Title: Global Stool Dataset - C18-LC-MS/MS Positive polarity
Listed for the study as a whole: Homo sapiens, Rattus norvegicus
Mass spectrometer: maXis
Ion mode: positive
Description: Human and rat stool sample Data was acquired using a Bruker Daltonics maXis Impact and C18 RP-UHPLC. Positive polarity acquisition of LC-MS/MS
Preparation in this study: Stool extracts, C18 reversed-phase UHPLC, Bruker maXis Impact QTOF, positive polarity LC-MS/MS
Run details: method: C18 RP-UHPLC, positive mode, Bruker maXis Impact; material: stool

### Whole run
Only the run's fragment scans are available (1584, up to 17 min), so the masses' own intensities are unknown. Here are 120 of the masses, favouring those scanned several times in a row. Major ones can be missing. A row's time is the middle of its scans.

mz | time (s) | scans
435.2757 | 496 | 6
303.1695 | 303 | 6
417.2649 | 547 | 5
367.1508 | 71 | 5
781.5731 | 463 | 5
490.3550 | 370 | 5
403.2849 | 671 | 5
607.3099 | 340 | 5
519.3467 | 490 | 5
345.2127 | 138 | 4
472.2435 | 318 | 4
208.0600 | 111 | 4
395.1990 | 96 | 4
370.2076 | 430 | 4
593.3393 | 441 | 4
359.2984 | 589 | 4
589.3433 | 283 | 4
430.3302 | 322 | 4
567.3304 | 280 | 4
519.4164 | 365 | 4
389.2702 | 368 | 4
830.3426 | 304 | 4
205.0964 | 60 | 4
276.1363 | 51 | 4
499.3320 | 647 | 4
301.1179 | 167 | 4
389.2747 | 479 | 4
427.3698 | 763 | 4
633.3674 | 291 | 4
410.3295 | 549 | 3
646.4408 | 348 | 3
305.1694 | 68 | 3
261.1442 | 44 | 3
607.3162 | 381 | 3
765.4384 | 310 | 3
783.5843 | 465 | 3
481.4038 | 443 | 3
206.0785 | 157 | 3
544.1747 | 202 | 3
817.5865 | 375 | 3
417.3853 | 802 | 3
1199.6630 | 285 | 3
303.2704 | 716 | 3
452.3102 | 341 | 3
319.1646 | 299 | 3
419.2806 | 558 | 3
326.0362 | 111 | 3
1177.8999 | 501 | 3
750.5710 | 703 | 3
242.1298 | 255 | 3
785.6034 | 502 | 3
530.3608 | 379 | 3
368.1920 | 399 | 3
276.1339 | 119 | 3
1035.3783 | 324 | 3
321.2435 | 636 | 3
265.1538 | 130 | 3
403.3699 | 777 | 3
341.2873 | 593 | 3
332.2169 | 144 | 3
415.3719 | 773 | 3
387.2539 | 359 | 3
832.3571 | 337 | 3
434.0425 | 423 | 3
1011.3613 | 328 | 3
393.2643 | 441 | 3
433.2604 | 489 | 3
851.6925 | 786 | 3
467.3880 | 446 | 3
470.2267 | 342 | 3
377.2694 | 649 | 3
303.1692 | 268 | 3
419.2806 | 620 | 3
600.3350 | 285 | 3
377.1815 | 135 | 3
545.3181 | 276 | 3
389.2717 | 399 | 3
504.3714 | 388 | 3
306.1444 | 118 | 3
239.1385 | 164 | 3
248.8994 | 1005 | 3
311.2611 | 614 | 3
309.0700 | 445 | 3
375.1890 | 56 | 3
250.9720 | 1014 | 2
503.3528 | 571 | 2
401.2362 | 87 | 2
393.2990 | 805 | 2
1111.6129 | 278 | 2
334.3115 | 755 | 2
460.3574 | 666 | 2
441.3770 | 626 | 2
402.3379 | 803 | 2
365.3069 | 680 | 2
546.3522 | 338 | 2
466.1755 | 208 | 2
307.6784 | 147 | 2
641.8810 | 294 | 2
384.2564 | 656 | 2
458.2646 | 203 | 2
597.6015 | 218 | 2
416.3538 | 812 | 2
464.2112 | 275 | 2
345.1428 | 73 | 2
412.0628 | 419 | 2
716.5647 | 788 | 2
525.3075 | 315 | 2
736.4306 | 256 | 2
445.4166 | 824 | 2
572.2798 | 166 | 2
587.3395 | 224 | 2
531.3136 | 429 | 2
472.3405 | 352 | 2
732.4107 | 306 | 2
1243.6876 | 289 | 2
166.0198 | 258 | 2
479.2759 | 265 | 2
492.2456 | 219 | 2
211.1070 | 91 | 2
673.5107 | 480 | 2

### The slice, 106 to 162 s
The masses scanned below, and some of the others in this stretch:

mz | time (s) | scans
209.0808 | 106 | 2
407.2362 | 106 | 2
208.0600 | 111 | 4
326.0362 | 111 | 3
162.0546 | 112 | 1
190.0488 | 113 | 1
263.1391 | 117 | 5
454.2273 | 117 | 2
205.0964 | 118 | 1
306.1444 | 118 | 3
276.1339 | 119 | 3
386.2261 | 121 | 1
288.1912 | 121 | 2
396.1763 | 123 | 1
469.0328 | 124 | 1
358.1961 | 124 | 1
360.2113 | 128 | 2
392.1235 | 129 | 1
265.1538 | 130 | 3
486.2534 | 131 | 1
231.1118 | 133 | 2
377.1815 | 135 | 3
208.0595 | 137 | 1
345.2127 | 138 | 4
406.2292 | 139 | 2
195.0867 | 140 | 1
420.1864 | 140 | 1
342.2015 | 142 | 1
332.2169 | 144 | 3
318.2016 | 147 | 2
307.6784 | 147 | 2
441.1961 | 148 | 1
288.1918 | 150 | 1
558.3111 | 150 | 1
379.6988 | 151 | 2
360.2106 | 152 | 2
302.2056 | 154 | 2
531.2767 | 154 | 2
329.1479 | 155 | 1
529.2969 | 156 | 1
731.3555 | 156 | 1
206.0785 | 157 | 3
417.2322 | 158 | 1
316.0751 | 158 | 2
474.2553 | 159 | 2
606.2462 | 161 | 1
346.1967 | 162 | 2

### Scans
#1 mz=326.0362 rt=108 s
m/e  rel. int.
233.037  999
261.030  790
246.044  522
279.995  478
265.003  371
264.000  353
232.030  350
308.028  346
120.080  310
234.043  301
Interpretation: Losses from the precursor: C2H6O to 279.995.

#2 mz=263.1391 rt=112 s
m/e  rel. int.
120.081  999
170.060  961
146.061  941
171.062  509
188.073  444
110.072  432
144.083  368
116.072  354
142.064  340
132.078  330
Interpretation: Best ion formula, uncertain: C14H19N2O3+.
Peak assignments:
- 116.072 C5H10NO2+
- 120.081 C8H10N+
- 142.064 C10H8N+
- 146.061 C9H8NO+
- 170.060 C11H8NO+
- 188.073 C11H10NO2+

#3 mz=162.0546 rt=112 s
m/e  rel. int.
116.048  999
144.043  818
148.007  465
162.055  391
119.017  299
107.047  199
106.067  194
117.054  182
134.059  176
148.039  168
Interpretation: Best ion formula, uncertain: C9H8NO2+. This scan alone may not settle the call.

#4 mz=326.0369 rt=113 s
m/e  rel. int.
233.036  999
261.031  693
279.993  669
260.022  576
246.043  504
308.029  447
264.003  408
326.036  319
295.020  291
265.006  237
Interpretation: Best ion formula, uncertain: C11H12N5O3S2+. This scan alone may not settle the call.

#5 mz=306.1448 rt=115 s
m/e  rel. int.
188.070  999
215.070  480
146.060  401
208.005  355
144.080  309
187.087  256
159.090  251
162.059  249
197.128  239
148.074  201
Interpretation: Best ion formula, uncertain: C15H20N3O4+. This scan alone may not settle the call.
Structure candidates for C15H19N3O4 [M+H]+, most likely first:
- Thr-Trp, CC(O)C(N)C(=O)NC(Cc1c[nH]c2ccccc12)C(=O)O, p=10%
- none of these, p=90%
Peak assignments:
- 144.080 C10H10N+
- 146.060 C9H8NO+
- 187.087 C11H11N2O+
- 188.070 C11H10NO2+
- 197.128 C10H17N2O2+
- 215.070 C13H11O3+

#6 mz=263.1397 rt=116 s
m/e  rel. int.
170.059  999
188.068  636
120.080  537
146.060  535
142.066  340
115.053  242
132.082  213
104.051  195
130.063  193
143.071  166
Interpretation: Likely formula C14H18N2O3 ([M+H]+, ion C14H19N2O3+).
Peak assignments:
- 104.051 C7H6N+
- 120.080 C8H10N+
- 132.082 C9H10N+
- 142.066 C10H8N+
- 146.060 C9H8NO+
- 170.059 C11H8NO+

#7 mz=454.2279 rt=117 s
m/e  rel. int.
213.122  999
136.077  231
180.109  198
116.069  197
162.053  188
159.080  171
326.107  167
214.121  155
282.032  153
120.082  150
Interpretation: Not annotated.

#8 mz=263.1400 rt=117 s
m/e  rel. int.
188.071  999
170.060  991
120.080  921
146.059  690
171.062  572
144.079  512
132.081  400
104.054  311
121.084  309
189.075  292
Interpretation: Likely formula C14H18N2O3 ([M+H]+, ion C14H19N2O3+).
Peak assignments:
- 132.081 C9H10N+
- 170.060 C11H8NO+
- 188.071 C11H10NO2+

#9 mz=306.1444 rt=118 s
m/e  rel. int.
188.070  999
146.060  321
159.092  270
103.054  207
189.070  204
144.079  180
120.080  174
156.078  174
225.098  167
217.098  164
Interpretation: Best ion formula, uncertain: C15H20N3O4+. This scan alone may not settle the call.
Structure candidates for C15H19N3O4 [M+H]+, most likely first:
- Thr-Trp, CC(O)C(N)C(=O)NC(Cc1c[nH]c2ccccc12)C(=O)O, p=10%
- none of these, p=90%
Peak assignments:
- 103.054 C8H7+
- 120.080 C8H10N+
- 146.060 C9H8NO+
- 156.078 C6H10N3O2+
- 159.092 C10H11N2+
- 217.098 C12H13N2O2+

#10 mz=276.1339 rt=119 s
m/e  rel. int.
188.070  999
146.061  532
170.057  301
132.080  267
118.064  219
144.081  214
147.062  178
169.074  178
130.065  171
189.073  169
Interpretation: [M+H]+ of C14H17N3O3; a weak lead is Alanyl-tryptophan, CC(N)C(=O)NC(Cc1c[nH]c2ccccc12)C(=O)O or something close to it. This scan alone may not settle the call.
Peak assignments:
- 130.065 C9H8N+
- 144.081 C10H10N+
- 146.061 C9H8NO+
- 170.057 C6H8N3O3+
- 188.070 C11H10NO2+

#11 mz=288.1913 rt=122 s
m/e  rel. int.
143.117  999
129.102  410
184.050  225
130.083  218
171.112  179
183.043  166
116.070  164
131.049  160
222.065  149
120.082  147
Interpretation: Best ion formula, uncertain: C13H26N3O4+. This scan alone may not settle the call.

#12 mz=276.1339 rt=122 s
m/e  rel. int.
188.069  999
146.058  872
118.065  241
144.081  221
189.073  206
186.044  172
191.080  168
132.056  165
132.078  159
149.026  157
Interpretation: Best ion formula, uncertain: C14H18N3O3+. This scan alone may not settle the call. Much of the strong signal is not assigned to this ion.

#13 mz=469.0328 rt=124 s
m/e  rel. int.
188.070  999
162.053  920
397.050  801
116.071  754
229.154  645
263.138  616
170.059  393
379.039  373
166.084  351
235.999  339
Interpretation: By mass alone: 116.071 C5H10NO2+.

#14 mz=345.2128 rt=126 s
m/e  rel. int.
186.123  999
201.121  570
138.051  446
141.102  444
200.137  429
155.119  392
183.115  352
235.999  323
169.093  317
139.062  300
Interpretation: Best ion formula, uncertain: C15H29N4O5+. This scan alone may not settle the call.
Peak assignments:
- 139.062 C5H7N4O+
- 141.102 C7H13N2O+
- 155.119 C8H15N2O+
- 183.115 C9H15N2O2+
- 186.123 C8H16N3O2+

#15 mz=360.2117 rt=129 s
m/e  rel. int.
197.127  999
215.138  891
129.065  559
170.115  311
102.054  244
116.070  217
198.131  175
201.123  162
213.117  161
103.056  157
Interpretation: Best ion formula, uncertain: C16H30N3O6+. This scan alone may not settle the call.

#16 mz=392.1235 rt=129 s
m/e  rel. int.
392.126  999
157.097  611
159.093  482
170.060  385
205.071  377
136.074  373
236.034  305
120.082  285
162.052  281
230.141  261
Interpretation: By mass alone: 120.082 C8H10N+.

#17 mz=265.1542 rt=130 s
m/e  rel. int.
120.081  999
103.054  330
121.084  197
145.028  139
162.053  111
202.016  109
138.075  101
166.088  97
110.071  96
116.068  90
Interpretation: Likely formula C14H20N2O3 ([M+H]+, ion C14H21N2O3+). Likely class: Carboxylic acids and derivatives. This scan alone may not settle the call.
Peak assignments:
- 103.054 C8H7+
- 120.081 C8H10N+
- 145.028 C9H5O2+
- 166.088 C9H12NO2+

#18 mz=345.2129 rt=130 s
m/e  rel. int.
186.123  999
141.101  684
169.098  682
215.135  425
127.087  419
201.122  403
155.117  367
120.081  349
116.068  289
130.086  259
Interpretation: Best ion formula, uncertain: C15H29N4O5+. This scan alone may not settle the call.
Peak assignments:
- 120.081 C8H10N+
- 127.087 C6H11N2O+
- 141.101 C7H13N2O+
- 155.117 C8H15N2O+
- 169.098 C8H13N2O2+
- 186.123 C8H16N3O2+
- 201.122 C9H17N2O3+

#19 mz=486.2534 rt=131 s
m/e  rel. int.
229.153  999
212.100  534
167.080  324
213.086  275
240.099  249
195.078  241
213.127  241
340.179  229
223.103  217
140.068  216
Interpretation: Unassigned.

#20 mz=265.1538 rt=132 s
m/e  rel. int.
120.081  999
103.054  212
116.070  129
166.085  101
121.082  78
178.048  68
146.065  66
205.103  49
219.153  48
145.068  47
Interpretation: Likely formula C14H20N2O3 ([M+H]+, ion C14H21N2O3+). Likely class: Carboxylic acids and derivatives. This scan alone may not settle the call.
Peak assignments:
- 103.054 C8H7+
- 116.070 C5H10NO2+
- 120.081 C8H10N+

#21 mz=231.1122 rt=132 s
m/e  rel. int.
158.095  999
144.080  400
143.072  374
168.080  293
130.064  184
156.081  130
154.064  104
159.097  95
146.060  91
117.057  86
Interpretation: Best ion formula, uncertain: C13H15N2O2+. This scan alone may not settle the call.

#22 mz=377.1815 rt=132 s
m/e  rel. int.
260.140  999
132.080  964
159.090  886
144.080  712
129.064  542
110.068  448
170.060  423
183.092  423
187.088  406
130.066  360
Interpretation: Best ion formula, uncertain: C18H25N4O5+. This scan alone may not settle the call.
Structure candidates for C18H24N4O5 [M+H]+, most likely first:
- CC(NC(=O)C(Cc1c[nH]c2ccccc12)NC(=O)C(N)C(C)O)C(=O)O, p=26%
- none of these, p=74%
Peak assignments:
- 130.066 C9H8N+
- 132.080 C9H10N+
- 170.060 C11H8NO+
- 183.092 C12H11N2+
- 187.088 C11H11N2O+
- 260.140 C14H18N3O2+

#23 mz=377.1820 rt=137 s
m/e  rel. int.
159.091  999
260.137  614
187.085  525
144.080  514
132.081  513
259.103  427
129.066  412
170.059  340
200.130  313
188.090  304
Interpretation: [M+H]+ of C18H24N4O5; a weak lead is CC(NC(=O)C(Cc1c[nH]c2ccccc12)NC(=O)C(N)C(C)O)C(=O)O or something close to it. This scan alone may not settle the call.
Structure candidates for C18H24N4O5 [M+H]+, most likely first:
- CC(NC(=O)C(Cc1c[nH]c2ccccc12)NC(=O)C(N)C(C)O)C(=O)O, p=30%
- none of these, p=70%
Peak assignments:
- 129.066 C5H9N2O2+
- 132.081 C9H10N+
- 144.080 C10H10N+
- 159.091 C10H11N2+
- 200.130 C10H18NO3+
- 259.103 C9H15N4O5+

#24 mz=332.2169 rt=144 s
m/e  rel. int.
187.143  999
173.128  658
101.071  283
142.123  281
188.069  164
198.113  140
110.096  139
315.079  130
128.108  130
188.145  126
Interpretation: Likely formula C15H29N3O5 ([M+H]+, ion C15H30N3O5+). This scan alone may not settle the call.
Peak assignments:
- 101.071 C4H9N2O+
- 110.096 C7H12N+
- 128.108 C7H14NO+
- 142.123 C8H16NO+
- 173.128 C8H17N2O2+
- 187.143 C9H19N2O2+
- 198.113 C10H16NO3+

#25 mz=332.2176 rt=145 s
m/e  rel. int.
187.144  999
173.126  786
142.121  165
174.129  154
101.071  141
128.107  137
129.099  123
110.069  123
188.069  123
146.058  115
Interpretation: Likely formula C15H29N3O5 ([M+H]+, ion C15H30N3O5+). This scan alone may not settle the call.
Peak assignments:
- 101.071 C4H9N2O+
- 128.107 C7H14NO+
- 187.144 C9H19N2O2+

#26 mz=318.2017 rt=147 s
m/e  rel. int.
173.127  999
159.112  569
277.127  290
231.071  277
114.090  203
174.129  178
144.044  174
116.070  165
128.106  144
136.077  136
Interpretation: Best ion formula, uncertain: C14H28N3O5+. This scan alone may not settle the call.

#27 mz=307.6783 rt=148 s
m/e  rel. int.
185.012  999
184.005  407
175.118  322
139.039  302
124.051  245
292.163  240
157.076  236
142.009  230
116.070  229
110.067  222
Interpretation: No confident match or formula.

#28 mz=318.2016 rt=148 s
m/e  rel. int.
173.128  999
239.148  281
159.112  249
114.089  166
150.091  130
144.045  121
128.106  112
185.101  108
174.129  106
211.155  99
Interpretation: Likely formula C14H27N3O5 ([M+H]+, ion C14H28N3O5+). This scan alone may not settle the call.
Structure candidates for C14H27N3O5 [M+H]+, most likely first:
- Ser-Val-Leu, CC(C)CC(NC(=O)C(NC(=O)C(N)CO)C(C)C)C(=O)O, p=5%
- Ser-Val-Ile, CCC(C)C(NC(=O)C(NC(=O)C(N)CO)C(C)C)C(=O)O, p=4%
- Val-Ser-Ile, CCC(C)C(NC(=O)C(CO)NC(=O)C(N)C(C)C)C(=O)O, p=4%
- none of these, p=87%
Peak assignments:
- 128.106 C7H14NO+
- 144.045 C9H6NO+
- 150.091 C9H12NO+
- 159.112 C7H15N2O2+
- 173.128 C8H17N2O2+

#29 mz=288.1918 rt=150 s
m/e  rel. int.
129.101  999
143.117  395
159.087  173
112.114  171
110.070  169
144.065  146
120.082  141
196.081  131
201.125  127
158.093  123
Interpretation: Best ion formula, uncertain: C13H26N3O4+. This scan alone may not settle the call.

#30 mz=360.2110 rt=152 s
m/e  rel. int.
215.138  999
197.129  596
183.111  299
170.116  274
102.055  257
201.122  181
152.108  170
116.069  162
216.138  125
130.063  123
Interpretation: By mass alone: 102.055 C4H8NO2+.

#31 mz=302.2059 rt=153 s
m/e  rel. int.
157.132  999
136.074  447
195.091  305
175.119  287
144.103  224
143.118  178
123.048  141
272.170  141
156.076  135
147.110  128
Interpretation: Not annotated.

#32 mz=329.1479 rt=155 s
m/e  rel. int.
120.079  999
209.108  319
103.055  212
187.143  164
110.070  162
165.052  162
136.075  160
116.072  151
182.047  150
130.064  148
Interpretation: By mass alone: 116.072 C5H10NO2+, 103.055 C8H7+.

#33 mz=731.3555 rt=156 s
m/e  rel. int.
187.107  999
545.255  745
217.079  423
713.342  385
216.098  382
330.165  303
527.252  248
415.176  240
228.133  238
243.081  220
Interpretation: Losses from the precursor: H2O to 713.342. Ranked ion formulas (unconfirmed): C39H52N2NaO10+ 0.12.

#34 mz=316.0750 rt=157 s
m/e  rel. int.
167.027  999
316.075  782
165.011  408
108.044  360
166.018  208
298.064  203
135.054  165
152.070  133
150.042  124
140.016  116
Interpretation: Likely formula C15H13N3O3S ([M+H]+, ion C15H14N3O3S+).
Peak assignments:
- 108.044 C6H6NO+
- 135.054 C7H7N2O+
- 140.016 C6H6NOS+
- 152.070 C8H10NO2+
- 165.011 C7H5N2OS+
- 167.027 C7H7N2OS+
- 298.064 C15H12N3O2S+
- 316.075 precursor

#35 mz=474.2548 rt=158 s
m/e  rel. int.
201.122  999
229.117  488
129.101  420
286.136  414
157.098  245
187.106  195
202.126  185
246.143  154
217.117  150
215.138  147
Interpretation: Likely formula C20H35N5O8 ([M+H]+, ion C20H36N5O8+). This scan alone may not settle the call.
Peak assignments:
- 157.098 C7H13N2O2+
- 229.117 C5H17N4O6+
- 286.136 C7H20N5O7+

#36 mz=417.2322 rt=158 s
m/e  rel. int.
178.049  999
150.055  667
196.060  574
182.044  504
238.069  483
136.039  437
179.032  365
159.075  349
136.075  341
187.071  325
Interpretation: No confident match or formula.

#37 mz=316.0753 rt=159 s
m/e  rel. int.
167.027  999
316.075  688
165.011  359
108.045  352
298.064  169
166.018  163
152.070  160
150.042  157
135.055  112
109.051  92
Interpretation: Likely formula C15H13N3O3S ([M+H]+, ion C15H14N3O3S+).
Peak assignments:
- 108.045 C6H6NO+
- 135.055 C7H7N2O+
- 152.070 C8H10NO2+
- 165.011 C7H5N2OS+
- 167.027 C7H7N2OS+
- 298.064 C15H12N3O2S+
- 316.075 precursor

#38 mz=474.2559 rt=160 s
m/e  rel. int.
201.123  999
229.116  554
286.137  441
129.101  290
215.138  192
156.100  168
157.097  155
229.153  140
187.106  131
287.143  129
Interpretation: Best ion formula, uncertain: C20H36N5O8+. This scan alone may not settle the call.
Peak assignments:
- 229.116 C5H17N4O6+
- 286.137 C7H20N5O7+

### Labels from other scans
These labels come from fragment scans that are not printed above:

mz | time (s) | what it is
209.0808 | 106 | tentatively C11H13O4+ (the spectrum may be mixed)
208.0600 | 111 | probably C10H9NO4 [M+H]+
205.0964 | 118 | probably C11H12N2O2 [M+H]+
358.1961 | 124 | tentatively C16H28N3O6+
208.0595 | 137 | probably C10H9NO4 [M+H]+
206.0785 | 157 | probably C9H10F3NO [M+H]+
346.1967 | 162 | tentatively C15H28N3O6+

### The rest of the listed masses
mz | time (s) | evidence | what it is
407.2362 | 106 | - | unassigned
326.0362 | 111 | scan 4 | tentatively C11H12N5O3S2+
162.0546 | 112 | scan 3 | tentatively C9H8NO2+
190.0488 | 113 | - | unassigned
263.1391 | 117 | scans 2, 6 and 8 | probably C14H18N2O3 [M+H]+
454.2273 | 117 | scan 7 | unassigned
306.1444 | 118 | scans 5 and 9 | tentatively C15H20N3O4+
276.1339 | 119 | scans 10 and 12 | tentatively Alanyl-tryptophan or an isomer, C14H17N3O3 [M+H]+
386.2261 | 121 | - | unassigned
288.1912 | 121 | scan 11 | tentatively C13H26N3O4+
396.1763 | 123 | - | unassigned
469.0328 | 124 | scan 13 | unassigned
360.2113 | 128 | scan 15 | tentatively C16H30N3O6+
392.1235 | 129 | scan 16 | unassigned
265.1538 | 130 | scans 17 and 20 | probably C14H20N2O3 [M+H]+
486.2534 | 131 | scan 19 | unassigned
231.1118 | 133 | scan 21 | tentatively C13H15N2O2+
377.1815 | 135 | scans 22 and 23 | tentatively CC(NC(=O)C(Cc1c[nH]c2ccccc12)NC(=O)C(N)C(C)O)C(=O)O or an isomer, C18H24N4O5 [M+H]+
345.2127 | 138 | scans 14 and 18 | tentatively C15H29N4O5+
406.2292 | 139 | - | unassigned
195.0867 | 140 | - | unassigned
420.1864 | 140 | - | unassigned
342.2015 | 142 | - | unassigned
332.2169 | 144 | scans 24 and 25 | probably C15H29N3O5 [M+H]+
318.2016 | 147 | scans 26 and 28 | probably C14H27N3O5 [M+H]+
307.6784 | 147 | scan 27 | unassigned
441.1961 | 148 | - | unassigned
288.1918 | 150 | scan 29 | tentatively C13H26N3O4+
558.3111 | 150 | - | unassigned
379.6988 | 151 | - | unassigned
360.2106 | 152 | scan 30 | unassigned
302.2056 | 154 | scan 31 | unassigned
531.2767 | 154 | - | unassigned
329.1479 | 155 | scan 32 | unassigned
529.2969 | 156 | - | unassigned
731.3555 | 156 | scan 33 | unassigned
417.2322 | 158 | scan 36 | unassigned
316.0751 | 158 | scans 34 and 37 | probably C15H13N3O3S [M+H]+
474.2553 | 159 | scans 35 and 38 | probably C20H35N5O8 [M+H]+
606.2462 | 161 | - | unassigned